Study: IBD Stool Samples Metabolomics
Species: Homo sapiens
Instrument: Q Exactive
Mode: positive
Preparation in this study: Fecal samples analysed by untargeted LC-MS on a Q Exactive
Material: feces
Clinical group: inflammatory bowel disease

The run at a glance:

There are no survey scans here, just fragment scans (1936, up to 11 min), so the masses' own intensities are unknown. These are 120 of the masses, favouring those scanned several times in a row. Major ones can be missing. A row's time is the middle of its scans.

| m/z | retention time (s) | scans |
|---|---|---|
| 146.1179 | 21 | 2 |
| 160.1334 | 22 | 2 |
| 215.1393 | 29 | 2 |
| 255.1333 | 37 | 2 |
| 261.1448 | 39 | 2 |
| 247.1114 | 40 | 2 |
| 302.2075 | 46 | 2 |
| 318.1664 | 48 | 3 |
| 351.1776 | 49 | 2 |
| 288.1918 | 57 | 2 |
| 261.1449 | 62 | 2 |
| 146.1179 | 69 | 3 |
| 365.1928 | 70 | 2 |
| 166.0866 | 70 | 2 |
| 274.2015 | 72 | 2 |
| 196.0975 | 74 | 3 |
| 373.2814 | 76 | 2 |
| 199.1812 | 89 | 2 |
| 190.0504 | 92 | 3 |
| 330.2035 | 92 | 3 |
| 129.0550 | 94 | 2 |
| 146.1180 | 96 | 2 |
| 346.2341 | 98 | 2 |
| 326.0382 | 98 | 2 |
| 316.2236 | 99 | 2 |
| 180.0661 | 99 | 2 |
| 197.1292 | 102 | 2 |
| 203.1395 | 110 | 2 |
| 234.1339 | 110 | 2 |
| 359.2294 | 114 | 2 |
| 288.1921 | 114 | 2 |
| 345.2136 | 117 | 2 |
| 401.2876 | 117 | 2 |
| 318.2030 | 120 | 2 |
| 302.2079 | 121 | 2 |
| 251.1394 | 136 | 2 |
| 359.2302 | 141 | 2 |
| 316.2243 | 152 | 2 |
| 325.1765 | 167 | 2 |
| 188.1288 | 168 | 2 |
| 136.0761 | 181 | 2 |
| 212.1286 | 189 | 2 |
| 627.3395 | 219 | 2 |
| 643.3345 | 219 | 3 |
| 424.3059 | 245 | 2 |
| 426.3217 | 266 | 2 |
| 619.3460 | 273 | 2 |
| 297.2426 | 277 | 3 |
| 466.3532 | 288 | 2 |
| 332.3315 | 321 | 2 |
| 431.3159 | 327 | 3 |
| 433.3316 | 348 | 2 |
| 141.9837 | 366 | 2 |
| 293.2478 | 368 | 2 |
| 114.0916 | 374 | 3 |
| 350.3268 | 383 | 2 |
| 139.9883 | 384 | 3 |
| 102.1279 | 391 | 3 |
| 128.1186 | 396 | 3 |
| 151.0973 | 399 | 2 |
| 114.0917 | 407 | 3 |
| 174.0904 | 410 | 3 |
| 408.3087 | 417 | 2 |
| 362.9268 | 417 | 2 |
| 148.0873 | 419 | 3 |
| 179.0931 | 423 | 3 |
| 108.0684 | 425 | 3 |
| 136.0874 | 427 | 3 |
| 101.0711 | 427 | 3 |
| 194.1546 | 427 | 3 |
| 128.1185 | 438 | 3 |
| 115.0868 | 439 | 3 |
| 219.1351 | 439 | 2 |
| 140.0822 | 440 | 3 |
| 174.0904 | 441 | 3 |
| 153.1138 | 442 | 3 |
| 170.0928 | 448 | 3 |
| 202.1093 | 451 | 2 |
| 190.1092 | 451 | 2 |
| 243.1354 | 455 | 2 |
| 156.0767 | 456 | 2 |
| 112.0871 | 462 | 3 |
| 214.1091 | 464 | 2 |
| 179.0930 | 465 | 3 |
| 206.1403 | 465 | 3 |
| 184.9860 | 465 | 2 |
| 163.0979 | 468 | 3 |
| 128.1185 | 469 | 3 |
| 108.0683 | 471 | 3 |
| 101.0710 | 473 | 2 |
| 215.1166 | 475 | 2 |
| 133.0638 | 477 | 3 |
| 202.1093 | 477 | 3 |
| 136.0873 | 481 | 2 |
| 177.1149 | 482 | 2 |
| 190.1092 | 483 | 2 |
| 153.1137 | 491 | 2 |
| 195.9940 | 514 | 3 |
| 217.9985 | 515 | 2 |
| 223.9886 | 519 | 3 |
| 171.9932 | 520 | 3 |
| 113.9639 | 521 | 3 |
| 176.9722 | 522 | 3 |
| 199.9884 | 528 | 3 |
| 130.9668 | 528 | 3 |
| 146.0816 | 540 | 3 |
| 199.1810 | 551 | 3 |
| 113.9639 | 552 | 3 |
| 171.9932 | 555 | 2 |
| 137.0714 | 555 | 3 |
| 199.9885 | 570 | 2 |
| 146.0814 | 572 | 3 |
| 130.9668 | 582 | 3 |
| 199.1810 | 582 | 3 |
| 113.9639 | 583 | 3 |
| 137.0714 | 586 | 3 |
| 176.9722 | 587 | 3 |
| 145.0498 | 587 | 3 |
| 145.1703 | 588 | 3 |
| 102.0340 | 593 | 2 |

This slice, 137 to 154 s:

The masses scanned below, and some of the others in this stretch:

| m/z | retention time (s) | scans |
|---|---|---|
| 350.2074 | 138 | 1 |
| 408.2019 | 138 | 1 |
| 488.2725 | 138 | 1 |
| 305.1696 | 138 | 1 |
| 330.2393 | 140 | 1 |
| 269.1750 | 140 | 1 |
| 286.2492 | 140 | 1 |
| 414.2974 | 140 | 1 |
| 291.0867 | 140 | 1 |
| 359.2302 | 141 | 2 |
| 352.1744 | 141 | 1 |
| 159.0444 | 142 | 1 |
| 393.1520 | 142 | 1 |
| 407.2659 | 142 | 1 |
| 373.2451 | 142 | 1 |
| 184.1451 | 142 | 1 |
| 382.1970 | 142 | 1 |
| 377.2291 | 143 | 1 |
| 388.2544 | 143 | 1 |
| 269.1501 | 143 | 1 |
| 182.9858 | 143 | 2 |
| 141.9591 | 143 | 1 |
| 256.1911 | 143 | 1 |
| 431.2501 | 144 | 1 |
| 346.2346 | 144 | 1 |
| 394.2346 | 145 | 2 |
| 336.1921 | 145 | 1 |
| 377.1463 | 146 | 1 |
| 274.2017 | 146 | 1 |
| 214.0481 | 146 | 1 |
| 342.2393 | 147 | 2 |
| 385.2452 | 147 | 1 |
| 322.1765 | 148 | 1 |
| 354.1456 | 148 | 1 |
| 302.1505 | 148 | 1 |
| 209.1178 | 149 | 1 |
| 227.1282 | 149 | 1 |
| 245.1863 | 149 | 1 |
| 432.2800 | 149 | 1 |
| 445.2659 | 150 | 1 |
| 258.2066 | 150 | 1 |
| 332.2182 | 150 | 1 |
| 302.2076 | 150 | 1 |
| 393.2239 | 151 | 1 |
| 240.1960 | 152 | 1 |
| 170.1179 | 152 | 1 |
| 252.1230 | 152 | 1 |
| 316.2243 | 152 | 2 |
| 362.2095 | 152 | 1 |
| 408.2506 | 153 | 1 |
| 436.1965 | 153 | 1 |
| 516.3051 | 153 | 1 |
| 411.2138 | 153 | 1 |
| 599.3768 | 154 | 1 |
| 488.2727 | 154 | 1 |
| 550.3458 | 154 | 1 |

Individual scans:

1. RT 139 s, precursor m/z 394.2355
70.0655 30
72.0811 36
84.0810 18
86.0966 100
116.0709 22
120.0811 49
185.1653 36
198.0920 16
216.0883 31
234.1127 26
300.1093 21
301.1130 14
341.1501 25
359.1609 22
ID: Ion C20H32N3O5+, likely [M+H]+ of C20H31N3O5; structure open. (p = 0.77). Class: Polypeptides.
Peak assignments: 70.0655 = C4H8N+ | 72.0811 = C4H10N+ | 84.0810 = C5H10N+ | 86.0966 = C5H12N+ | 116.0709 = C5H10NO2+ | 120.0811 = C8H10N+ | 185.1653 = C10H21N2O+ | 198.0920 = C13H12NO+ | 234.1127 = C13H16NO3+

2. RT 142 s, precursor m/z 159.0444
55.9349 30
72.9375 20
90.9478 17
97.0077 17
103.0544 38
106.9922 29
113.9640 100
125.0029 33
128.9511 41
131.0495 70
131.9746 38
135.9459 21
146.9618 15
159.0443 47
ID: The ion is C10H7O2+. This ion alone may not settle the call. Much of the strong signal is not assigned to this ion.

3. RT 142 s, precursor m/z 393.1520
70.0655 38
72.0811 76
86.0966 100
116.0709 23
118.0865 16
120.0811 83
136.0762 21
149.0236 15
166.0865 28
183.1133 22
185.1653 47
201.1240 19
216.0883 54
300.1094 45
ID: Tentative composition C16H21N6O6+. (p = 0.61).
Peak assignments: 70.0655 = C4H8N+ | 72.0811 = C4H10N+ | 86.0966 = C5H12N+ | 116.0709 = C5H10NO2+ | 118.0865 = C5H12NO2+ | 120.0811 = C8H10N+ | 136.0762 = C8H10NO+ | 149.0236 = C8H5O3+ | 166.0865 = C9H12NO2+ | 183.1133 = C9H15N2O2+ | 201.1240 = C9H17N2O3+ | 216.0883 = C10H10N5O+ | 300.1094 = C14H14N5O3+
Ranked candidates for C16H20N6O6 [M+H]+: 0.52 COC(=O)NC(C(=O)OC)C(O)Cc1c(C)nc2n(C)c3nc[nH]c3c(=O)n12 | 0.48 none of these

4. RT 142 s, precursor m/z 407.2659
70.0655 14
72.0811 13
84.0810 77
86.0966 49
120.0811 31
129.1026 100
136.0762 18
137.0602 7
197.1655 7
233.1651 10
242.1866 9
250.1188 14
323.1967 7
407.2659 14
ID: Ion C21H35N4O4+, likely [M+H]+ of C21H34N4O4; structure open. (p = 0.97). Class: Polypeptides.
Peak assignments: 70.0655 = C4H8N+ | 72.0811 = C4H10N+ | 84.0810 = C5H10N+ | 86.0966 = C5H12N+ | 120.0811 = C8H10N+ | 129.1026 = C6H13N2O+ | 136.0762 = C8H10NO+ | 137.0602 = C8H9O2+ | 197.1655 = C11H21N2O+ | 233.1651 = C14H21N2O+ | 242.1866 = C12H24N3O2+ | 250.1188 = C12H16N3O3+ | 323.1967 = C17H27N2O4+ | 407.2659 = precursor
Ranked candidates for C21H34N4O4 [M+H]+: 0.17 Lys-Leu-Phe, CC(C)CC(NC(=O)C(N)CCCCN)C(=O)NC(Cc1ccccc1)C(=O)O | 0.12 Lys-Ile-Phe, CCC(C)C(NC(=O)C(N)CCCCN)C(=O)NC(Cc1ccccc1)C(=O)O | 0.05 Leu-Lys-Phe, CC(C)CC(N)C(=O)NC(CCCCN)C(=O)NC(Cc1ccccc1)C(=O)O | 0.66 none of these

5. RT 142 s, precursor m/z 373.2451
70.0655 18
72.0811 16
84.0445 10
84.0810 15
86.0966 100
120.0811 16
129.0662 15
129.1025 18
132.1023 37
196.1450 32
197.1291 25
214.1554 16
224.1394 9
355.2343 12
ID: Ion C17H33N4O5+, likely [M+H]+ of C17H32N4O5; structure open. (p = 0.97).
Peak assignments: 70.0655 = C4H8N+ | 72.0811 = C4H10N+ | 84.0445 = C4H6NO+ | 84.0810 = C5H10N+ | 86.0966 = C5H12N+ | 120.0811 = C8H10N+ | 129.0662 = C5H9N2O2+ | 129.1025 = C6H13N2O+ | 132.1023 = C6H14NO2+ | 196.1450 = C10H18N3O+ | 197.1291 = C10H17N2O2+ | 214.1554 = C10H20N3O2+ | 224.1394 = C11H18N3O2+ | 355.2343 = C17H31N4O4+
Ranked candidates for C17H32N4O5 [M+H]+: 0.08 Gln-Ile-Leu, CCC(C)C(NC(=O)C(N)CCC(N)=O)C(=O)NC(CC(C)C)C(=O)O | 0.05 Gln-Leu-Ile, CCC(C)C(NC(=O)C(CC(C)C)NC(=O)C(N)CCC(N)=O)C(=O)O | 0.05 Gln-Leu-Leu, CC(C)CC(NC(=O)C(CC(C)C)NC(=O)C(N)CCC(N)=O)C(=O)O | 0.82 none of these

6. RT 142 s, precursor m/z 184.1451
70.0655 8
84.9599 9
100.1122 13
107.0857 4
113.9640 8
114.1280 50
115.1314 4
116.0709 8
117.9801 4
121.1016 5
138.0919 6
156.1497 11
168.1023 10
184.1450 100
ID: Tentative composition C9H18N3O+. (p = 0.53).
Peak assignments: 70.0655 = C4H8N+ | 100.1122 = C6H14N+ | 107.0857 = C8H11+ | 114.1280 = C7H16N+ | 138.0919 = C8H12NO+ | 156.1497 = C8H18N3+ | 184.1450 = precursor
Ranked candidates for C9H17N3O [M+H]+: 0.12 CCCCCC1C(=O)N=C(N)N1C (in silico) | 0.88 none of these

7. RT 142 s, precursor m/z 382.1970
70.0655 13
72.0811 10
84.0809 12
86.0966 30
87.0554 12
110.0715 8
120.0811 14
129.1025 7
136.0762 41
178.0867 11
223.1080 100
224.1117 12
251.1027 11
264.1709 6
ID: Tentatively Ser-Tyr-Ile, CCC(C)C(NC(=O)C(Cc1ccc(O)cc1)NC(=O)C(N)CO)C(=O)O or a related isomer (C18H27N3O6, [M+H]+). (p = 0.52).
Peak assignments: 70.0655 = C4H8N+ | 72.0811 = C4H10N+ | 84.0809 = C5H10N+ | 86.0966 = C5H12N+ | 87.0554 = C3H7N2O+ | 110.0715 = C5H8N3+ | 120.0811 = C8H10N+ | 129.1025 = C6H13N2O+ | 136.0762 = C8H10NO+ | 178.0867 = C10H12NO2+ | 223.1080 = C11H15N2O3+ | 251.1027 = C12H15N2O4+ | 264.1709 = C14H22N3O2+
Ranked candidates for C18H27N3O6 [M+H]+: 0.17 Ser-Tyr-Ile, CCC(C)C(NC(=O)C(Cc1ccc(O)cc1)NC(=O)C(N)CO)C(=O)O | 0.13 Ser-Tyr-Leu, CC(C)CC(NC(=O)C(Cc1ccc(O)cc1)NC(=O)C(N)CO)C(=O)O | 0.70 none of these

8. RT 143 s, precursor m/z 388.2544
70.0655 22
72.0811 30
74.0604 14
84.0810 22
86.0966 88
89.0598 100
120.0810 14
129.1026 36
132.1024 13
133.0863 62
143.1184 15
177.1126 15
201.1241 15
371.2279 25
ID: The ion is C16H38NO9+. (p = 0.95). Class: Organooxygen compounds. A better scan would help confirm this.
Peak assignments: 89.0598 = C4H9O2+ | 133.0863 = C6H13O3+ | 177.1126 = C8H17O4+ | 371.2279 = C16H35O9+

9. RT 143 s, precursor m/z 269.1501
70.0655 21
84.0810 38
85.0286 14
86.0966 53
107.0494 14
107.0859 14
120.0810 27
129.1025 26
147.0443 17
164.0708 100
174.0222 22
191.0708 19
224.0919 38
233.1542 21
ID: Ion C13H21N2O4+, likely [M+NH4]+ of C13H17NO4; structure open. A better scan would help confirm this. (p = 0.83).
Peak assignments: 70.0655 = C4H8N+ | 84.0810 = C5H10N+ | 85.0286 = C4H5O2+ | 86.0966 = C5H12N+ | 107.0494 = C7H7O+ | 107.0859 = C8H11+ | 120.0810 = C8H10N+ | 129.1025 = C6H13N2O+ | 147.0443 = C9H7O2+ | 164.0708 = C9H10NO2+ | 191.0708 = C11H11O3+ | 224.0919 = C11H14NO4+

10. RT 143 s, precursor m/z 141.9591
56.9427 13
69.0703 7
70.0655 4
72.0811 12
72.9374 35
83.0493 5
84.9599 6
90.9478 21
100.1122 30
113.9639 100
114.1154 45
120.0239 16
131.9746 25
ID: Reads as inorganic or metal-containing ion. (p = 0.80)

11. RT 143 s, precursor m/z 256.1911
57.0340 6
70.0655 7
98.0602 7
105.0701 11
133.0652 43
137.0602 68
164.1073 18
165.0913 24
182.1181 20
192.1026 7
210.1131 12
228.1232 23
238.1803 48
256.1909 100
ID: Tentative composition C14H26NO3+. (p = 0.85).
Peak assignments: 57.0340 = C3H5O+ | 70.0655 = C4H8N+ | 98.0602 = C5H8NO+ | 105.0701 = C8H9+ | 133.0652 = C9H9O+ | 137.0602 = C8H9O2+ | 182.1181 = C10H16NO2+ | 238.1803 = C14H24NO2+ | 256.1909 = precursor

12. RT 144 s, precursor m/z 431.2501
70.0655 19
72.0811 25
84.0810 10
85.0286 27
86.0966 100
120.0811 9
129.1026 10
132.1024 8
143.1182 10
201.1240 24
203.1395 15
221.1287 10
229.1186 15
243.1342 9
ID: Ion C19H35N4O7+, likely [M+H]+ of C19H34N4O7; structure open. (p = 0.90).
Peak assignments: 70.0655 = C4H8N+ | 72.0811 = C4H10N+ | 84.0810 = C5H10N+ | 85.0286 = C4H5O2+ | 86.0966 = C5H12N+ | 120.0811 = C8H10N+ | 129.1026 = C6H13N2O+ | 132.1024 = C6H14NO2+ | 143.1182 = C7H15N2O+ | 201.1240 = C9H17N2O3+ | 203.1395 = C9H19N2O3+ | 221.1287 = C12H17N2O2+ | 229.1186 = C10H17N2O4+ | 243.1342 = C11H19N2O4+

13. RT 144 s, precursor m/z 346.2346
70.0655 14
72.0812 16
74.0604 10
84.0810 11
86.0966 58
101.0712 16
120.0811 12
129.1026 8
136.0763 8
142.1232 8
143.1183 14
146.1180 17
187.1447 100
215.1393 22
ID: Ion C16H32N3O5+, likely [M+H]+ of C16H31N3O5; structure open. (p = 0.98). Class: Polypeptides.
Peak assignments: 70.0655 = C4H8N+ | 72.0812 = C4H10N+ | 74.0604 = C3H8NO+ | 84.0810 = C5H10N+ | 86.0966 = C5H12N+ | 101.0712 = C4H9N2O+ | 120.0811 = C8H10N+ | 129.1026 = C6H13N2O+ | 136.0763 = C8H10NO+ | 142.1232 = C8H16NO+ | 143.1183 = C7H15N2O+ | 146.1180 = C7H16NO2+ | 187.1447 = C9H19N2O2+ | 215.1393 = C10H19N2O3+
Ranked candidates for C16H31N3O5 [M+H]+: 0.18 Thr-Ile-Ile, CCC(C)C(NC(=O)C(NC(=O)C(N)C(C)O)C(C)CC)C(=O)O | 0.05 Thr-Leu-Ile, CCC(C)C(NC(=O)C(CC(C)C)NC(=O)C(N)C(C)O)C(=O)O | 0.04 Thr-Ile-Leu, CCC(C)C(NC(=O)C(N)C(C)O)C(=O)NC(CC(C)C)C(=O)O | 0.73 none of these

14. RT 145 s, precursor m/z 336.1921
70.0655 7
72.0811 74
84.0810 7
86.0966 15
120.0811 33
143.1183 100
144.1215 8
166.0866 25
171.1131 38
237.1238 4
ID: Tentatively Ala-Val-Phe, CC(N)C(=O)NC(C(=O)NC(Cc1ccccc1)C(=O)O)C(C)C or a related isomer (C17H25N3O4, [M+H]+). (p = 0.53).
Peak assignments: 70.0655 = C4H8N+ | 72.0811 = C4H10N+ | 84.0810 = C5H10N+ | 86.0966 = C5H12N+ | 120.0811 = C8H10N+ | 143.1183 = C7H15N2O+ | 166.0866 = C9H12NO2+ | 171.1131 = C8H15N2O2+ | 237.1238 = C12H17N2O3+
Ranked candidates for C17H25N3O4 [M+H]+: 0.25 Ala-Val-Phe, CC(N)C(=O)NC(C(=O)NC(Cc1ccccc1)C(=O)O)C(C)C | 0.07 Val-Ala-Phe, CC(NC(=O)C(N)C(C)C)C(=O)NC(Cc1ccccc1)C(=O)O | 0.68 none of these

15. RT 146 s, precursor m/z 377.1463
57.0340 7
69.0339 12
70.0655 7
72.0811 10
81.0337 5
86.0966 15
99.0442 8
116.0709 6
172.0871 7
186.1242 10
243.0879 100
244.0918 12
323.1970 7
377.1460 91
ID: C17H20N4O6, [M+H]+: Riboflavin or an isomer (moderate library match). Cc1cc2nc3c(O)nc(=O)nc-3n(CC(O)C(O)C(O)CO)c2cc1C. Belongs to Organoheterocyclic compounds > Pteridines and derivatives.
Peak assignments: 57.0340 = C3H5O+ | 69.0339 = C4H5O+ | 81.0337 = C5H5O+ | 99.0442 = C5H7O2+ | 172.0871 = C10H10N3+ | 243.0879 = C12H11N4O2+ | 377.1460 = precursor

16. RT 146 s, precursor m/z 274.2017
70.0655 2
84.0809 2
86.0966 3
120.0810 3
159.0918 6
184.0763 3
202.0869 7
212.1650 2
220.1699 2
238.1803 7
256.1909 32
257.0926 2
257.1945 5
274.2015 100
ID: Ion C14H28NO4+, likely [M+H]+ of C14H27NO4; structure open. (p = 0.90).
Peak assignments: 70.0655 = C4H8N+ | 84.0809 = C5H10N+ | 86.0966 = C5H12N+ | 120.0810 = C8H10N+ | 212.1650 = C12H22NO2+ | 220.1699 = C14H22NO+ | 238.1803 = C14H24NO2+ | 256.1909 = C14H26NO3+ | 274.2015 = precursor

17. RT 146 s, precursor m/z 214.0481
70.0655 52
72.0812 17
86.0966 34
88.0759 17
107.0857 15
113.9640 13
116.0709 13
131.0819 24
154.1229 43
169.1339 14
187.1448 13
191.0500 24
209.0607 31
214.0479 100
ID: Tentative composition C10H9NNaO3+. This ion alone may not settle the call. Much of the strong signal is not assigned to this ion.

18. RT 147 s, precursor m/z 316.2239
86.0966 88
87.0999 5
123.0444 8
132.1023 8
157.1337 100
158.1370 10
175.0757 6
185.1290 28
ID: Ion C15H30N3O4+, likely [M+H]+ of C15H29N3O4; structure open. (p = 0.99).
Peak assignments: 86.0966 = C5H12N+ | 123.0444 = C7H7O2+ | 132.1023 = C6H14NO2+ | 157.1337 = C8H17N2O+ | 185.1290 = C9H17N2O2+
Ranked candidates for C15H29N3O4 [M+H]+: 0.08 Ala-Ile-Ile, CCC(C)C(NC(=O)C(NC(=O)C(C)N)C(C)CC)C(=O)O | 0.06 Ala-Ile-Leu, CCC(C)C(NC(=O)C(C)N)C(=O)NC(CC(C)C)C(=O)O | 0.05 Ala-Leu-Ile, CCC(C)C(NC(=O)C(CC(C)C)NC(=O)C(C)N)C(=O)O | 0.03 Ala-Leu-Leu, CC(C)CC(NC(=O)C(CC(C)C)NC(=O)C(C)N)C(=O)O | 0.78 none of these

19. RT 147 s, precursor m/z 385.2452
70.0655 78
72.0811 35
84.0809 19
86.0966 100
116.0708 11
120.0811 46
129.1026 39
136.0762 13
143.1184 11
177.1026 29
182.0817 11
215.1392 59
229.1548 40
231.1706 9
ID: Ion C18H33N4O5+, likely [M+H]+ of C18H32N4O5; structure open. (p = 0.98). Class: Polypeptides.
Peak assignments: 70.0655 = C4H8N+ | 72.0811 = C4H10N+ | 84.0809 = C5H10N+ | 86.0966 = C5H12N+ | 116.0708 = C5H10NO2+ | 120.0811 = C8H10N+ | 129.1026 = C6H13N2O+ | 136.0762 = C8H10NO+ | 143.1184 = C7H15N2O+ | 177.1026 = C10H13N2O+ | 182.0817 = C9H12NO3+ | 215.1392 = C10H19N2O3+ | 229.1548 = C11H21N2O3+ | 231.1706 = C11H23N2O3+

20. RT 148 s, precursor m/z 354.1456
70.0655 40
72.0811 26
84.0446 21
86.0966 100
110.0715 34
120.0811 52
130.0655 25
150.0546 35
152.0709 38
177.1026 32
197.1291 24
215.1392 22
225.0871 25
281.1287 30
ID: Ion C19H20N3O4+, likely [M+H]+ of C19H19N3O4; structure open. (p = 0.76).
Peak assignments: 70.0655 = C4H8N+ | 72.0811 = C4H10N+ | 84.0446 = C4H6NO+ | 86.0966 = C5H12N+ | 110.0715 = C5H8N3+ | 120.0811 = C8H10N+ | 130.0655 = C9H8N+ | 150.0546 = C8H8NO2+ | 152.0709 = C8H10NO2+ | 177.1026 = C10H13N2O+ | 225.0871 = C10H13N2O4+ | 281.1287 = C17H17N2O2+
Ranked candidates for C19H19N3O4 [M+H]+: 0.36 Cc1ncc(CO)c(C2NC(C(=O)O)Cc3c2[nH]c2ccccc32)c1O | 0.09 Cc1ncc(CO)c(C=NC(Cc2c[nH]c3ccccc23)C(=O)O)c1O | 0.07 O=C(O)C1=CC(=CC=NC(Cc2c[nH]c3ccccc23)C(=O)O)CCN1 | 0.48 none of these

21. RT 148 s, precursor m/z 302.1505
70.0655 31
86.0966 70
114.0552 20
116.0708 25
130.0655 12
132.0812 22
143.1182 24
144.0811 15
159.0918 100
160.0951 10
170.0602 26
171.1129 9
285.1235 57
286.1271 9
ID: Likely trp-pro, NC(Cc1c[nH]c2ccccc12)C(=O)N1CCCC1C(=O)O or a close isomer (C16H19N3O3, [M+H]+). (p = 0.80). Class: Carboxylic acids and derivatives.
Peak assignments: 70.0655 = C4H8N+ | 86.0966 = C5H12N+ | 114.0552 = C5H8NO2+ | 116.0708 = C5H10NO2+ | 130.0655 = C9H8N+ | 132.0812 = C9H10N+ | 143.1182 = C7H15N2O+ | 144.0811 = C10H10N+ | 159.0918 = C10H11N2+ | 170.0602 = C11H8NO+ | 171.1129 = C8H15N2O2+ | 285.1235 = C16H17N2O3+

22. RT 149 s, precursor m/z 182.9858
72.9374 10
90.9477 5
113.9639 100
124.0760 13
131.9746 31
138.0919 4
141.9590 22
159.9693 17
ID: Reads as inorganic or metal-containing ion. (p = 0.80)

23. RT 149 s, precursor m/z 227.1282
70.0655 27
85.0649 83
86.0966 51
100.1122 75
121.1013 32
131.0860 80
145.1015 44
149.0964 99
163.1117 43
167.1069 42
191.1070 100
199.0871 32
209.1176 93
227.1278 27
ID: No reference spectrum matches. No formula scored well. Neutral losses: H2O to 209.1176, 2 H2O to 191.1070, C2H4O2 to 167.1069, CH2O2 + H2O to 163.1117. By mass alone: 163.1117 C11H15O+, 149.0964 C10H13O+, 121.1013 C9H13+, 86.0966 C5H12N+, 85.0649 C5H9O+, 70.0655 C4H8N+. Possible markers: 86.0966 (leucine or isoleucine immonium), 70.0655 (proline immonium).

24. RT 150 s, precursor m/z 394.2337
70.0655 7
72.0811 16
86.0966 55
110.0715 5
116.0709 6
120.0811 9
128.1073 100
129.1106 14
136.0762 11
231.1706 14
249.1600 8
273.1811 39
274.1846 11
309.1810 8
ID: Tentatively Tyr-Val-Ile, CCC(C)C(NC(=O)C(NC(=O)C(N)Cc1ccc(O)cc1)C(C)C)C(=O)O or a related isomer (C20H31N3O5, [M+H]+). (p = 0.51).
Peak assignments: 70.0655 = C4H8N+ | 72.0811 = C4H10N+ | 86.0966 = C5H12N+ | 110.0715 = C5H8N3+ | 116.0709 = C5H10NO2+ | 120.0811 = C8H10N+ | 128.1073 = C7H14NO+ | 136.0762 = C8H10NO+ | 231.1706 = C11H23N2O3+ | 249.1600 = C14H21N2O2+ | 273.1811 = C13H25N2O4+ | 309.1810 = C16H25N2O4+

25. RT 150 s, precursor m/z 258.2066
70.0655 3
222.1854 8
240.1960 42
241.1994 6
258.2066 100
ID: Ion C14H28NO3+, likely [M+H]+ of C14H27NO3; structure open. (p = 0.95).
Peak assignments: 70.0655 = C4H8N+ | 222.1854 = C14H24NO+ | 240.1960 = C14H26NO2+ | 258.2066 = precursor
Ranked candidates for C14H27NO3 [M+H]+: 0.21 CC1NC(CCCCCCCC(=O)O)CCC1O | 0.79 none of these

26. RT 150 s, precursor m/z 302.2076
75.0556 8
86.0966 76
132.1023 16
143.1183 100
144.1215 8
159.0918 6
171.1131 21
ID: Ion C14H28N3O4+, likely [M+H]+ of C14H27N3O4; structure open. (p = 0.99).
Peak assignments: 75.0556 = C2H7N2O+ | 86.0966 = C5H12N+ | 132.1023 = C6H14NO2+ | 143.1183 = C7H15N2O+ | 159.0918 = C10H11N2+ | 171.1131 = C8H15N2O2+
Ranked candidates for C14H27N3O4 [M+H]+: 0.17 Gly-Ile-Ile, CCC(C)C(NC(=O)C(NC(=O)CN)C(C)CC)C(=O)O | 0.05 Gly-Leu-Ile, CCC(C)C(NC(=O)C(CC(C)C)NC(=O)CN)C(=O)O | 0.04 Gly-Ile-Leu, CCC(C)C(NC(=O)CN)C(=O)NC(CC(C)C)C(=O)O | 0.74 none of these

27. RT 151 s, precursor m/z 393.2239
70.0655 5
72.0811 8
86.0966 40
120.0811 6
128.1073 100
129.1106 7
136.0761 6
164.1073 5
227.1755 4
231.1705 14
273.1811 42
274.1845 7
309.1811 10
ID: Ion C17H33N2O8+, likely [M+H]+ of C17H32N2O8; structure open. A better scan would help confirm this. (p = 0.77).
Peak assignments: 70.0655 = C4H8N+ | 72.0811 = C4H10N+ | 86.0966 = C5H12N+ | 120.0811 = C8H10N+ | 128.1073 = C7H14NO+ | 136.0761 = C8H10NO+ | 164.1073 = C10H14NO+ | 227.1755 = C12H23N2O2+ | 231.1705 = C11H23N2O3+ | 273.1811 = C13H25N2O4+ | 309.1811 = C16H25N2O4+

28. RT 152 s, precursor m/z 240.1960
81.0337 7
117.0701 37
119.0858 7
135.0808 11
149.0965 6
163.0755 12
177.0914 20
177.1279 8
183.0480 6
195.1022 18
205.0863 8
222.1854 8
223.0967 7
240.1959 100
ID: Tentative composition C14H26NO2+. (p = 0.82).
Peak assignments: 81.0337 = C5H5O+ | 117.0701 = C9H9+ | 119.0858 = C9H11+ | 177.1279 = C12H17O+ | 222.1854 = C14H24NO+ | 240.1959 = precursor

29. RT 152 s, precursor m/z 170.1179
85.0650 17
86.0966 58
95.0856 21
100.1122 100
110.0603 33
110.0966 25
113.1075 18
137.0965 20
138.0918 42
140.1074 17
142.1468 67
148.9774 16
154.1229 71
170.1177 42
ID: Ion C9H16NO2+, likely [M+H]+ of C9H15NO2; structure open. (p = 0.79).
Peak assignments: 85.0650 = C5H9O+ | 86.0966 = C5H12N+ | 95.0856 = C7H11+ | 100.1122 = C6H14N+ | 110.0603 = C6H8NO+ | 110.0966 = C7H12N+ | 138.0918 = C8H12NO+ | 140.1074 = C8H14NO+ | 170.1177 = precursor

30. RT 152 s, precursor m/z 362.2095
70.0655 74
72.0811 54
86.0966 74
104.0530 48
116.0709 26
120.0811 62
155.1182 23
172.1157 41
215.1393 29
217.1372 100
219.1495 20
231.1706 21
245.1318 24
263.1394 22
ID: Ion C19H28N3O4+, likely [M+H]+ of C19H27N3O4; structure open. (p = 0.79).
Peak assignments: 70.0655 = C4H8N+ | 72.0811 = C4H10N+ | 86.0966 = C5H12N+ | 116.0709 = C5H10NO2+ | 120.0811 = C8H10N+ | 155.1182 = C8H15N2O+ | 215.1393 = C10H19N2O3+ | 219.1495 = C13H19N2O+ | 231.1706 = C11H23N2O3+ | 263.1394 = C14H19N2O3+
Ranked candidates for C19H27N3O4 [M+H]+: 0.09 Pro-Phe-Val, CC(C)C(NC(=O)C(Cc1ccccc1)NC(=O)C1CCCN1)C(=O)O | 0.03 Phe-Pro-Val, CC(C)C(NC(=O)C1CCCN1C(=O)C(N)Cc1ccccc1)C(=O)O | 0.88 none of these

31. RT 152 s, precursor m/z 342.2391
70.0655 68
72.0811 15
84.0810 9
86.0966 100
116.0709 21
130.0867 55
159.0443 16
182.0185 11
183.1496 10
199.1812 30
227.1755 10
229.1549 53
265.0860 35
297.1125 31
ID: Ion C17H32N3O4+, likely [M+H]+ of C17H31N3O4; structure open. (p = 0.96).
Peak assignments: 70.0655 = C4H8N+ | 72.0811 = C4H10N+ | 84.0810 = C5H10N+ | 86.0966 = C5H12N+ | 116.0709 = C5H10NO2+ | 130.0867 = C6H12NO2+ | 159.0443 = C10H7O2+ | 183.1496 = C10H19N2O+ | 199.1812 = C11H23N2O+ | 227.1755 = C12H23N2O2+ | 229.1549 = C11H21N2O3+

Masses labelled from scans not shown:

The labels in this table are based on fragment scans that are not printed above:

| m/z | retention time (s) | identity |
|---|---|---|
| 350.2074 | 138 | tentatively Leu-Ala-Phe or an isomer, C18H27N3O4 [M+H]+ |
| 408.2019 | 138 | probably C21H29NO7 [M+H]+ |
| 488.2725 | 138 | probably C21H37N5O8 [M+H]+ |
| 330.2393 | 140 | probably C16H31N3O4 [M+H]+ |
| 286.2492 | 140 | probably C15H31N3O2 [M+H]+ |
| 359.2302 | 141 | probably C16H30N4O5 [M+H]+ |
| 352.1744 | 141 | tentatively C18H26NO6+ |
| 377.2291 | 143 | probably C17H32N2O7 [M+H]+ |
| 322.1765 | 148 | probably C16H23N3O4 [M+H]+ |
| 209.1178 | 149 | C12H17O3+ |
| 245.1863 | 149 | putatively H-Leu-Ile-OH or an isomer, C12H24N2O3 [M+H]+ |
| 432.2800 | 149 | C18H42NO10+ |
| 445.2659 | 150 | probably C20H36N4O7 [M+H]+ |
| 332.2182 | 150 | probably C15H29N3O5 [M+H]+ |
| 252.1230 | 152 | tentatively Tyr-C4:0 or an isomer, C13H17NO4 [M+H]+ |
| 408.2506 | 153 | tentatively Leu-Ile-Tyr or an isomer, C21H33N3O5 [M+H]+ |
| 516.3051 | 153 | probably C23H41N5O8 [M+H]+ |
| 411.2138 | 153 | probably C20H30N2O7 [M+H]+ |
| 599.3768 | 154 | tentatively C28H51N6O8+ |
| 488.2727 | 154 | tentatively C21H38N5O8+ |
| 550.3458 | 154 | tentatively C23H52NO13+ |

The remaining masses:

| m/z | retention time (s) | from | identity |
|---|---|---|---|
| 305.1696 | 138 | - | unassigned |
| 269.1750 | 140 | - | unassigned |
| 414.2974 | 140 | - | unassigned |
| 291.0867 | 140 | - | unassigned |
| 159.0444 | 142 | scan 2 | probably C10H7O2+ (the spectrum may be mixed) |
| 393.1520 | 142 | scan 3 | tentatively C16H21N6O6+ |
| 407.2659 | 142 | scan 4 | probably C21H34N4O4 [M+H]+ |
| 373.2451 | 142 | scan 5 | probably C17H32N4O5 [M+H]+ |
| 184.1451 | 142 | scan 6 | tentatively C9H18N3O+ |
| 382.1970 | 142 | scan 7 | tentatively Ser-Tyr-Ile or an isomer, C18H27N3O6 [M+H]+ |
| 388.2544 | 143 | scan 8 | probably C16H38NO9+ |
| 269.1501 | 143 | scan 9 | probably C13H17NO4 [M+NH4]+ |
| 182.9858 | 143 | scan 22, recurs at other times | probably an inorganic or metal-containing ion (perhaps background, or a peak's tail) |
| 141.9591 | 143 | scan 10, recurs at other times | probably an inorganic or metal-containing ion (perhaps background, or a peak's tail) |
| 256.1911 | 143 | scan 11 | tentatively C14H26NO3+ |
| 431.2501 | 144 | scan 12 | probably C19H34N4O7 [M+H]+ |
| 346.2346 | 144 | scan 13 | probably C16H31N3O5 [M+H]+ |
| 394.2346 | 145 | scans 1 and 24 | tentatively Tyr-Val-Ile or an isomer, C20H31N3O5 [M+H]+ |
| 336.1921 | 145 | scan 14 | tentatively Ala-Val-Phe or an isomer, C17H25N3O4 [M+H]+ |
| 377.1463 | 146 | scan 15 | tentatively Riboflavin or an isomer, C17H20N4O6 [M+H]+ |
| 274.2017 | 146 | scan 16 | probably C14H27NO4 [M+H]+ |
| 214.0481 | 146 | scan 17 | tentatively C10H9NNaO3+ (the spectrum may be mixed) |
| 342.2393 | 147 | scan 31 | probably C17H31N3O4 [M+H]+ |
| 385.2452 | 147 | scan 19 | probably C18H32N4O5 [M+H]+ |
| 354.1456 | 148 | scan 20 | probably C19H19N3O4 [M+H]+ |
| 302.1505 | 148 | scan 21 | likely trp-pro or an isomer, C16H19N3O3 [M+H]+ |
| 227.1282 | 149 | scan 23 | unassigned |
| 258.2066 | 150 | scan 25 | probably C14H27NO3 [M+H]+ |
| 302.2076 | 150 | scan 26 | probably C14H27N3O4 [M+H]+ |
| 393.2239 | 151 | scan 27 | probably C17H32N2O8 [M+H]+ |
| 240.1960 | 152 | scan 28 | tentatively C14H26NO2+ |
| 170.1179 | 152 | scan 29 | probably C9H15NO2 [M+H]+ |
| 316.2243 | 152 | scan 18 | probably C15H29N3O4 [M+H]+ |
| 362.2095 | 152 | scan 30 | probably C19H27N3O4 [M+H]+ |
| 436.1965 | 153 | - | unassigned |